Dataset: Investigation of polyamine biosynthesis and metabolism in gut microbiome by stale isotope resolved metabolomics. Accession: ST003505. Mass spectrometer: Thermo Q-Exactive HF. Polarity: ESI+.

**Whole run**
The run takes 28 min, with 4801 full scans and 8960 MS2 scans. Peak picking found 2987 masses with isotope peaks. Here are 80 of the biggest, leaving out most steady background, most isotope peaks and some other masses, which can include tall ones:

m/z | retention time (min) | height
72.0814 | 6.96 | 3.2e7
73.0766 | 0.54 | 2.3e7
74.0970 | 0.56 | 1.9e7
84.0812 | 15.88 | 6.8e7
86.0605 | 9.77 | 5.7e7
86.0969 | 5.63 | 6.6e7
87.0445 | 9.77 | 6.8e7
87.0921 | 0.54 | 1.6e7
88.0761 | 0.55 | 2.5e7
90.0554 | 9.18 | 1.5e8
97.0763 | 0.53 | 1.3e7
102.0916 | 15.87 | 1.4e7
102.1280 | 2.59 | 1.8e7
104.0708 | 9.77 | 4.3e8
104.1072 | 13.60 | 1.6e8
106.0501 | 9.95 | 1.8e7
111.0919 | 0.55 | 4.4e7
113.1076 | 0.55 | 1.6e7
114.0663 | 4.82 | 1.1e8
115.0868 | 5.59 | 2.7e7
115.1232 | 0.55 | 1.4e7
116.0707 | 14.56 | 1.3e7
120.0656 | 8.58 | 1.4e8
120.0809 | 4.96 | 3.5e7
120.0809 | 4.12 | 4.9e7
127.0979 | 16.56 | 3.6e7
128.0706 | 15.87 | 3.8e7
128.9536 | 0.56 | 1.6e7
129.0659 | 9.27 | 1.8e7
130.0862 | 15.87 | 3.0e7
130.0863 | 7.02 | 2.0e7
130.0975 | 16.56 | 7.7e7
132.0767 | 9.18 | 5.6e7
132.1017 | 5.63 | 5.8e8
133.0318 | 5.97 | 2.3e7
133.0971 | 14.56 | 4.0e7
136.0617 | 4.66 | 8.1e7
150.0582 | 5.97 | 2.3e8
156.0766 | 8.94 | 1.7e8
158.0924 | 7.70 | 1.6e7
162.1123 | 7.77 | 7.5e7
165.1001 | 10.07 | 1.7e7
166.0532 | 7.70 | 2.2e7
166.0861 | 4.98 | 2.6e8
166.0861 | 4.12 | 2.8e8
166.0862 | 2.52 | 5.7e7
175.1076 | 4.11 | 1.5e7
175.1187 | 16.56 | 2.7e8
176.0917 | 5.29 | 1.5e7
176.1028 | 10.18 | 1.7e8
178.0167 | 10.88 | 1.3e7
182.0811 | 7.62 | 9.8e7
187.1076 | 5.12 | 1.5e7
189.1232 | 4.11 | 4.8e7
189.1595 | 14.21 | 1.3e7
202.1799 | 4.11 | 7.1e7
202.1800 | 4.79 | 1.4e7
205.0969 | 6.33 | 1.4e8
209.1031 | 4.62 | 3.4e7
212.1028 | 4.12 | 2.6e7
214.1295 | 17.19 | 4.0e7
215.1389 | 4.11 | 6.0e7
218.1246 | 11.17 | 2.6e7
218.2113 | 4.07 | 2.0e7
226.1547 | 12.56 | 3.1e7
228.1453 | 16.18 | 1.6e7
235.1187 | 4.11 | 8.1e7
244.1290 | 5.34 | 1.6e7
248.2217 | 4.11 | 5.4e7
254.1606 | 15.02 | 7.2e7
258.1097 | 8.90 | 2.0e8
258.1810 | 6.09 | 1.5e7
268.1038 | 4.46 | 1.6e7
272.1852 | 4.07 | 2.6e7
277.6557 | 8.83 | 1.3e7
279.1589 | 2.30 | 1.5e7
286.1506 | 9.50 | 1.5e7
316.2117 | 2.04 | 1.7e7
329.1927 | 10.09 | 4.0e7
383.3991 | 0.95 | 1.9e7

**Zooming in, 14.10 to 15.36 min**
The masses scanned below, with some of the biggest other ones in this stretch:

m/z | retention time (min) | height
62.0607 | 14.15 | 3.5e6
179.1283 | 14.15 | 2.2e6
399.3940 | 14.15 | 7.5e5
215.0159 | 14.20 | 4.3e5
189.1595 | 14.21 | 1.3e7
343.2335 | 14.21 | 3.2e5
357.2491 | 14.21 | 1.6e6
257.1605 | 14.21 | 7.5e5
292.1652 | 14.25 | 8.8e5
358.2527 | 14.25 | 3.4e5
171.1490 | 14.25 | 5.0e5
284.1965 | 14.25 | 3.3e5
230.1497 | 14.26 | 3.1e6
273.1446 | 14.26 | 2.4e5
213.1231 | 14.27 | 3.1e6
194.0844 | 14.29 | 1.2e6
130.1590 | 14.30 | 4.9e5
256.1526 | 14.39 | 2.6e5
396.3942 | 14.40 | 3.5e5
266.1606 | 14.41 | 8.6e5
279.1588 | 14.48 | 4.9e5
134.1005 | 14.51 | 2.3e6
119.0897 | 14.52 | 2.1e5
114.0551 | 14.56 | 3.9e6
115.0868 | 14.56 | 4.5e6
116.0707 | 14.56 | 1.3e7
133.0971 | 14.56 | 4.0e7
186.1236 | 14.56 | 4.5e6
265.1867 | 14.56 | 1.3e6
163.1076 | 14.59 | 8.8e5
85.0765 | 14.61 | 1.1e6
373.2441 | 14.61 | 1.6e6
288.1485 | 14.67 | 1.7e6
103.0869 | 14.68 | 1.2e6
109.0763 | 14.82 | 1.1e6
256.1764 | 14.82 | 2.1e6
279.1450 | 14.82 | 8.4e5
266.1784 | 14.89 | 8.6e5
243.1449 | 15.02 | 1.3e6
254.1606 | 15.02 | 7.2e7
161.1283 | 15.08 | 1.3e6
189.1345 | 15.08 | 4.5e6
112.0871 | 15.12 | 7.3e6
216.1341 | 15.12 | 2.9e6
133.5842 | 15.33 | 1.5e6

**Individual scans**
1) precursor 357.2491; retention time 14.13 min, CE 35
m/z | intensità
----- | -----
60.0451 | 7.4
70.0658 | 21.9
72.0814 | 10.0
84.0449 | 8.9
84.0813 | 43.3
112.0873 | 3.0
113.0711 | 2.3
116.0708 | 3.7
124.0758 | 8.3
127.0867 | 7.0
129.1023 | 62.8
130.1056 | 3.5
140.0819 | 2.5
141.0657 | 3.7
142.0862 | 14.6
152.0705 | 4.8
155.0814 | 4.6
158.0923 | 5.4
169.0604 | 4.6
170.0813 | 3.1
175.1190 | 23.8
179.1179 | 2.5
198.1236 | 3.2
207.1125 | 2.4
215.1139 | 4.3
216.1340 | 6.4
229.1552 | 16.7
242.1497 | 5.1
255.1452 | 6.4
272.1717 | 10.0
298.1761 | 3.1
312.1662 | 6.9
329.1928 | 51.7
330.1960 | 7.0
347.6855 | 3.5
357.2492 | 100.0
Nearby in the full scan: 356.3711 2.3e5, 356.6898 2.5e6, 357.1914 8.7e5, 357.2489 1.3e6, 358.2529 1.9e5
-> Likely formula C17H32N4O4 ([M+H]+, ion C17H33N4O4+). This spectrum alone may not be enough to confirm it. Estimated probability 0.70. The spectrum may be mixed.
Peak formulas, by exact mass:
  60.0451 C2H6NO+
  70.0658 C4H8N+
  72.0814 C4H10N+
  84.0449 C4H6NO+
  84.0813 C5H10N+
  112.0873 C5H10N3+
  116.0708 C5H10NO2+
  124.0758 C7H10NO+
  127.0867 C6H11N2O+
  129.1023 C6H13N2O+
  141.0657 C6H9N2O2+
  142.0862 C7H12NO2+
  152.0705 C8H10NO2+
  155.0814 C7H11N2O2+
  158.0923 C6H12N3O2+
  169.0604 C7H9N2O3+
  170.0813 C8H12NO3+
  175.1190 C6H15N4O2+
  198.1236 C9H16N3O2+
  215.1139 C8H15N4O3+
  216.1340 C9H18N3O3+
  229.1552 C11H21N2O3+
  242.1497 C11H20N3O3+
  255.1452 C11H19N4O3+
  298.1761 C14H24N3O4+ (loss of C3H9N)
  357.2492 C17H33N4O4+ (precursor)

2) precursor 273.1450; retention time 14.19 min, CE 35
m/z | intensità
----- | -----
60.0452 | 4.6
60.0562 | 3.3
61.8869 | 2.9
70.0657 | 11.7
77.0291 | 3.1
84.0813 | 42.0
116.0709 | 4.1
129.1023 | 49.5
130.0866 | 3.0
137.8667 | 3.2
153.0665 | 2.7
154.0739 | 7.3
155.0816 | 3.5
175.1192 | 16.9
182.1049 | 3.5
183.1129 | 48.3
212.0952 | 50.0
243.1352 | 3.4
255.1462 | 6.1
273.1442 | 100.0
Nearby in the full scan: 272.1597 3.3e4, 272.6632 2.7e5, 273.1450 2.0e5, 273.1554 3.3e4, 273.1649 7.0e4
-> Small ions: 155.0816 C7H11N2O2+, 153.0665 C7H9N2O2+, 130.0866 C6H12NO2+, 129.1023 C6H13N2O+, 116.0709 C5H10NO2+, 84.0813 C5H10N+, 70.0657 C4H8N+. Possible markers: 84.0813 (lysine or pipecolate immonium), 70.0657 (proline immonium). The spectrum may be mixed.

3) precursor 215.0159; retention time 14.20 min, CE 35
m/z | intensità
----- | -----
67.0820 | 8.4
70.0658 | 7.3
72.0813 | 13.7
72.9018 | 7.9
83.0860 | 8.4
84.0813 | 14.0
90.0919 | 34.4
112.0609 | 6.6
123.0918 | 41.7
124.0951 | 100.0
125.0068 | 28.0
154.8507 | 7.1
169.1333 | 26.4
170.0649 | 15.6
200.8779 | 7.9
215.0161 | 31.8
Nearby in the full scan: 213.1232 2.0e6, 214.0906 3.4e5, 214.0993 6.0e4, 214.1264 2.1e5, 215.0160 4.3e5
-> Unknown.

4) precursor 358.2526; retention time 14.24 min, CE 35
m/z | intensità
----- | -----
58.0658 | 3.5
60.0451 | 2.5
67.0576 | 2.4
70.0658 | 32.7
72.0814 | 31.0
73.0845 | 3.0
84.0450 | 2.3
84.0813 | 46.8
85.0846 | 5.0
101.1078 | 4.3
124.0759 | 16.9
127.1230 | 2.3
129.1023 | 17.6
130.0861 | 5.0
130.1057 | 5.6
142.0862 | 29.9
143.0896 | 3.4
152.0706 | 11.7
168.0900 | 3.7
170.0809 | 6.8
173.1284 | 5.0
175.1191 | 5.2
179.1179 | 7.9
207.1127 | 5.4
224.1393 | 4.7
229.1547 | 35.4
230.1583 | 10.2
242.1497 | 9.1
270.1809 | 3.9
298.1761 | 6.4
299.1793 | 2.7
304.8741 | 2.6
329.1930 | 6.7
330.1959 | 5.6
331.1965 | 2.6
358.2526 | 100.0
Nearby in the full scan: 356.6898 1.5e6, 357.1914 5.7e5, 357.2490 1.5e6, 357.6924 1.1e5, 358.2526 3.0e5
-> Small ions: 152.0706 C8H10NO2+, 142.0862 C7H12NO2+, 130.0861 C6H12NO2+, 129.1023 C6H13N2O+, 124.0759 C7H10NO+, 101.1078 C5H13N2+, 84.0813 C5H10N+, 72.0814 C4H10N+, 70.0658 C4H8N+. Possible markers: 84.0813 (lysine or pipecolate immonium), 70.0658 (proline immonium).

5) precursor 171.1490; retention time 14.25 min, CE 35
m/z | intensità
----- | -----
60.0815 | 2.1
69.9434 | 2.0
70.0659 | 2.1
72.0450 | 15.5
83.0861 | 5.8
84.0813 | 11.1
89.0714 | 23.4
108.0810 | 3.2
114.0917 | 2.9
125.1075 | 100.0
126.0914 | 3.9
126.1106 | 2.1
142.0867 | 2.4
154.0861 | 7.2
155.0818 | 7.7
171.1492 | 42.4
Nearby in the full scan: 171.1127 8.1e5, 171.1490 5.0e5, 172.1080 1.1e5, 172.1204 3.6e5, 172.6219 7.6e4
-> Likely formula C9H18N2O ([M+H]+, ion C9H19N2O+). Estimated probability 0.81. The spectrum may be mixed.
Peak formulas, by exact mass:
  72.0450 C3H6NO+ (loss of C6H13N)
  83.0861 C6H11+ (loss of C3H8N2O)
  84.0813 C5H10N+ (loss of C4H9NO)
  89.0714 C3H9N2O+ (loss of C6H10)
  125.1075 C7H13N2+ (loss of C2H6O)
  171.1492 C9H19N2O+ (precursor)

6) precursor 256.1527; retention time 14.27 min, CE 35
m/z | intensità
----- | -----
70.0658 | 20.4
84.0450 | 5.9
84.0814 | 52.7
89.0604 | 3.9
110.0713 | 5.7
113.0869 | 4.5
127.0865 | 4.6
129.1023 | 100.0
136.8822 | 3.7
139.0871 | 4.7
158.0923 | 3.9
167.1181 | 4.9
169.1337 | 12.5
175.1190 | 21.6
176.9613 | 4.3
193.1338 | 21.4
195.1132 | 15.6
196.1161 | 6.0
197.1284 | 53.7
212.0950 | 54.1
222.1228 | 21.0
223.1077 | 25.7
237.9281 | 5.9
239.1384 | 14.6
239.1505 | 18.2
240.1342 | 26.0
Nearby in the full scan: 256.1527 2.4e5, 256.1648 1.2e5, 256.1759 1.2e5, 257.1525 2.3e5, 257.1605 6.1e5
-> Small ions: 110.0713 C5H8N3+, 84.0814 C5H10N+, 70.0658 C4H8N+. Possible markers: 84.0814 (lysine or pipecolate immonium), 70.0658 (proline immonium). The spectrum may be mixed.

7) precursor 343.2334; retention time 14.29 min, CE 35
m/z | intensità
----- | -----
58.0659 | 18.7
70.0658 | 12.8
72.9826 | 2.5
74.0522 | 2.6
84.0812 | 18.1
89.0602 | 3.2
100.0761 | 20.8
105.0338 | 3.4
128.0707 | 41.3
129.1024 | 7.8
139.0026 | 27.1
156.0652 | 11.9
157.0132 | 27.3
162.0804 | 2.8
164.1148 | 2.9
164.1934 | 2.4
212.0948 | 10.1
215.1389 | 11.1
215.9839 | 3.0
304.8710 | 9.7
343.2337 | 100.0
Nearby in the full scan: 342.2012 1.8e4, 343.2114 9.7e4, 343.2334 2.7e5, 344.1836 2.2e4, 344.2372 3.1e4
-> Small ions: 129.1024 C6H13N2O+, 128.0707 C6H10NO2+, 100.0761 C5H10NO+, 89.0602 C4H9O2+, 84.0812 C5H10N+, 70.0658 C4H8N+. Possible markers: 84.0812 (lysine or pipecolate immonium), 70.0658 (proline immonium).

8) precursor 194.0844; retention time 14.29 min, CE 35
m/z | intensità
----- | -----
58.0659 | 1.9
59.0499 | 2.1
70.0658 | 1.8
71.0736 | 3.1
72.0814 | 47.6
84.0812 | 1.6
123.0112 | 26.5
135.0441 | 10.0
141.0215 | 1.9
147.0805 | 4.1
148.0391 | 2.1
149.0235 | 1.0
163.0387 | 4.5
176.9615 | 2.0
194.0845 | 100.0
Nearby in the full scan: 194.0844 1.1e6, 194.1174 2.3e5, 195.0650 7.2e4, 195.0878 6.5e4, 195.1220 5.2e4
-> Tentatively 3-[2-hydroxypropyl(methyl)amino]propane-1-sulfonic acid, CC(O)CN(C)CCCS(=O)(=O)O or a related isomer (C7H17NO4S, [M+H-H2O]+). Estimated probability 0.50.
Possible structures for C7H17NO4S [M+H-H2O]+ (probability):
  3-[2-hydroxypropyl(methyl)amino]propane-1-sulfonic acid, CC(O)CN(C)CCCS(=O)(=O)O: 27%
  C[N+](C)(CCO)CCCS(=O)(=O)[O-]: 3%
  something else: 70%
Peak formulas, by exact mass:
  58.0659 C3H8N+
  59.0499 C3H7O+
  72.0814 C4H10N+
  123.0112 C3H7O3S+ (loss of C4H9N)
  194.0845 C7H16NO3S+ (precursor)

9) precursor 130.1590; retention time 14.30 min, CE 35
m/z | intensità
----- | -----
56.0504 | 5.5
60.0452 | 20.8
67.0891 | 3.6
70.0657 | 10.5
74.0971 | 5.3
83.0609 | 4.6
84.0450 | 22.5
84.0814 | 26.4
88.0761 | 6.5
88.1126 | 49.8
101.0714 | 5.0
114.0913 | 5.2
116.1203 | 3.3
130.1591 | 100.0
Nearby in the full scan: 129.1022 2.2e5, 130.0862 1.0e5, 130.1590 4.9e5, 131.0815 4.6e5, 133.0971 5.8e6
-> The ion is C8H20N+.

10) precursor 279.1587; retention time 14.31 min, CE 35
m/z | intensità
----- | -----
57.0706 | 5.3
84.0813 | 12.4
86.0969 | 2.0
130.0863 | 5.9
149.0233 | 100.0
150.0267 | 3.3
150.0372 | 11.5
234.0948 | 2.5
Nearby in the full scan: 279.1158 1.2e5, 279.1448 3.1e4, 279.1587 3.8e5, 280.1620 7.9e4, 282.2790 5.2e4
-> Small ions: 149.0233 C8H5O3+, 130.0863 C6H12NO2+, 84.0813 C5H10N+. Possible markers: 149.0233 (phthalate).

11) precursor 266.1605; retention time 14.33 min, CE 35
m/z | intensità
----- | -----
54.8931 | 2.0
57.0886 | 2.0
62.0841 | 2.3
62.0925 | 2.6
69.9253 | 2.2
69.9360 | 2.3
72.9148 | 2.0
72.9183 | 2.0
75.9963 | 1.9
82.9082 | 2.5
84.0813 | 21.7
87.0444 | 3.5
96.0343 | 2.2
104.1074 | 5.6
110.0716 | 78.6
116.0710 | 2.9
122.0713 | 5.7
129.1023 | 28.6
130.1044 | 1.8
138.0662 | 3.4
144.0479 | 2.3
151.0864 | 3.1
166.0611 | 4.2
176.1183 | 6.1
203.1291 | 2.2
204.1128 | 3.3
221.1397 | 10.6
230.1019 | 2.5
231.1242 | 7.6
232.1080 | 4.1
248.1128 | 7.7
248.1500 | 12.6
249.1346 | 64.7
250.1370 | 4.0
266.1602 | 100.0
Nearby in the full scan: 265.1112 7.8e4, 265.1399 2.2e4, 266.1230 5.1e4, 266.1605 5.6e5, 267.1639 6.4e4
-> Tentative formulas, best first: C12H20N5O2+, score 0.77. Top candidate: [M+H]+ of C12H19N5O2. If C12H20N5O2+: assigned ions: 249.1346 C12H17N4O2+, 231.1242 C12H15N4O+, 204.1128 C11H14N3O+, 176.1183 C10H14N3+, 166.0611 C7H8N3O2+, 138.0662 C6H8N3O+, 129.1023 C6H13N2O+, 122.0713 C6H8N3+, 110.0716 C5H8N3+, 104.1074 C5H14NO+, 87.0444 C4H7O2+, 84.0813 C5H10N+. Losses from the precursor: NH3 to 249.1346, H2O to 248.1500, CH3NO to 221.1397.

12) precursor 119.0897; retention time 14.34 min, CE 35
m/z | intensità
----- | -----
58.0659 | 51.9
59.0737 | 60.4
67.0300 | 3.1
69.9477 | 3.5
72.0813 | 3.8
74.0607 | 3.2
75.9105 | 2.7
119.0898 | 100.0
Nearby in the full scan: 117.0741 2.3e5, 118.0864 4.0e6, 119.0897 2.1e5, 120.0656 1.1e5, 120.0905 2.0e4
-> No annotation.

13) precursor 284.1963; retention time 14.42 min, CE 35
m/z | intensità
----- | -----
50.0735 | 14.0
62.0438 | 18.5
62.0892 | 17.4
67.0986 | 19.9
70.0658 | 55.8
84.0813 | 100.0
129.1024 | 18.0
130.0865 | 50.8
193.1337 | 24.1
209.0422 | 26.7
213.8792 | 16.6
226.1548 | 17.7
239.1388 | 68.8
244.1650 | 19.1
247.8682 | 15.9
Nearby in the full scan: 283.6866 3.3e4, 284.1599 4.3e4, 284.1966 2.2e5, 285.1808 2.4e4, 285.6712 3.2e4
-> Tentative formulas, best first: C14H26N3O3+, score 0.54. Top candidate: [M+H]+ of C14H25N3O3. If C14H26N3O3+: assigned product ions: 239.1388 C12H19N2O3+, 226.1548 C11H20N3O2+, 193.1337 C11H17N2O+, 130.0865 C6H12NO2+, 129.1024 C6H13N2O+, 84.0813 C5H10N+, 70.0658 C4H8N+. Losses from the precursor: C2H7N to 239.1388, C3H9NO2 to 193.1337.

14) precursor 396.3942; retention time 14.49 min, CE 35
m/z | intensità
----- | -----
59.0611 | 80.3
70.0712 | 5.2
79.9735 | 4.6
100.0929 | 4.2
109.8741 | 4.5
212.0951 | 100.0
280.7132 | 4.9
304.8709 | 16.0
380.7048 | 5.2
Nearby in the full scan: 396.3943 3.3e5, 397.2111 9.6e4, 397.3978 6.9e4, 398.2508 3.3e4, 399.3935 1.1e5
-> The ion is C24H50N3O+. This ion alone may not settle the call.

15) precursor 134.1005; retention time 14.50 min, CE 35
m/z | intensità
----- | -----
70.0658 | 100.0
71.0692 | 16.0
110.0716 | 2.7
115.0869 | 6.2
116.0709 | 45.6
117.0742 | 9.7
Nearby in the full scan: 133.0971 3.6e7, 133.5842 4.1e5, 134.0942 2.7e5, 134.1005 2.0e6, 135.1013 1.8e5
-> Likely Ornithine, NCCCC(N)C(=O)O (C5H12N2O2, [M+H]+). The selected precursor is its M+1 isotope peak. Estimated probability 0.77.

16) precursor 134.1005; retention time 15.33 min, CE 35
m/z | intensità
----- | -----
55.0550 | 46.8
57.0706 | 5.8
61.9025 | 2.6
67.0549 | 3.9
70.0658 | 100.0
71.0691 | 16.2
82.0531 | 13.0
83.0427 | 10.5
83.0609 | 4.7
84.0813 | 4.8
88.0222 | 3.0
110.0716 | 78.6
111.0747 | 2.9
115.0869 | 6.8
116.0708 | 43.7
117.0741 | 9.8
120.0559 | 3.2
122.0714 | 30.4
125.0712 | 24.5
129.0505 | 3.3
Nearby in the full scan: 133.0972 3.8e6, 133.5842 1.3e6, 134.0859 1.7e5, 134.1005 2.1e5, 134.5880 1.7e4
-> Likely Ornithine, NCCCC(N)C(=O)O (C5H12N2O2, [M+H]+). Estimated probability 0.77. Class: Carboxylic acids and derivatives. The selected precursor is its M+1 isotope peak. The spectrum may be mixed.

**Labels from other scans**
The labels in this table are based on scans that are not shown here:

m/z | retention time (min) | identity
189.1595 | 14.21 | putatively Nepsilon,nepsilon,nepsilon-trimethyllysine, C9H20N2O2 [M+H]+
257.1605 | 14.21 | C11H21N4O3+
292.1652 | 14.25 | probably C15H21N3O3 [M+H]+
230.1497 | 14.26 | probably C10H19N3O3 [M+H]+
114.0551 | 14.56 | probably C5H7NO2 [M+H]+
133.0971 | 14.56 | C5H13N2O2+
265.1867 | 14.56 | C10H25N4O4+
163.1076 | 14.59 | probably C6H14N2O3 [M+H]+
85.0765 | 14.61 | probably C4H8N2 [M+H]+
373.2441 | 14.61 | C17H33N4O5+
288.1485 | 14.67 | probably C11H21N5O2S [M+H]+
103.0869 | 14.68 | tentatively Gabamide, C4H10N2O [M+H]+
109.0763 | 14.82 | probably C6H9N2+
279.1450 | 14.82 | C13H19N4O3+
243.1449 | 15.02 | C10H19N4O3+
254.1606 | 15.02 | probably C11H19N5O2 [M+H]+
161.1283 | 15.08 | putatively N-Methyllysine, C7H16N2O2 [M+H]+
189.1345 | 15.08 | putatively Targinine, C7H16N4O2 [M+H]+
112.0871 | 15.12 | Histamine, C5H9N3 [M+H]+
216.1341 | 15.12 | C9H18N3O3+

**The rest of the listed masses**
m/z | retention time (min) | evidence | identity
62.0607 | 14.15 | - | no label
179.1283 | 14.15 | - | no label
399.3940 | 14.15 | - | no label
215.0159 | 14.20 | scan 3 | no label
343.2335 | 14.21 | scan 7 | no label
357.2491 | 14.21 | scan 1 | probably C17H32N4O4 [M+H]+ (the spectrum may be mixed)
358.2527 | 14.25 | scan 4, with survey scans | probably an isotope peak of 357.2491
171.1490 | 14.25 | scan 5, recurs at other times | probably C9H18N2O [M+H]+ (the spectrum may be mixed) (perhaps background, or a peak's tail)
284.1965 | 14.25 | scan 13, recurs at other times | no label (perhaps background, or a peak's tail)
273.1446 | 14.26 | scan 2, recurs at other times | no label (perhaps background, or a peak's tail)
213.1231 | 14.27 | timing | probably [M+H-NH3]+ of the molecule that gives 230.1497 (C10H19N3O3)
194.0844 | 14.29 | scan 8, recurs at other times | tentatively 3-[2-hydroxypropyl(methyl)amino]propane-1-sulfonic acid or an isomer, C7H17NO4S [M+H-H2O]+, usually a lab contaminant (perhaps background, or a peak's tail)
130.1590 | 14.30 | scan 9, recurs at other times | probably C8H20N+ (perhaps background, or a peak's tail)
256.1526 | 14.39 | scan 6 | no label
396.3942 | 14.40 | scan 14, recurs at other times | probably C24H50N3O+ (perhaps background, or a peak's tail)
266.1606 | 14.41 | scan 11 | no label
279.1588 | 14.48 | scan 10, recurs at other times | no label (perhaps background, or a peak's tail)
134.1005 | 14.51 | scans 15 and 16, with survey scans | probably an isotope peak of 133.0971
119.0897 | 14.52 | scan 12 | no label
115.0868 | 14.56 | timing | probably [M+H-H2O]+ of the molecule that gives 133.0971 (C5H12N2O2)
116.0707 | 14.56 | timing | probably [M+H-NH3]+ of the molecule that gives 133.0971 (C5H12N2O2)
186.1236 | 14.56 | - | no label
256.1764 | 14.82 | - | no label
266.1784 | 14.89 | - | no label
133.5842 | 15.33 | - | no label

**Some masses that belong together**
- At 14.26 min, 2 masses probably come from one molecule, C10H19N3O3: 230.1497 [M+H]+ and 213.1231 [M+H-NH3]+.
- At 14.56 min, 3 masses probably come from one molecule, C5H12N2O2: 133.0971 [M+H]+, 115.0868 [M+H-H2O]+ and 116.0707 [M+H-NH3]+.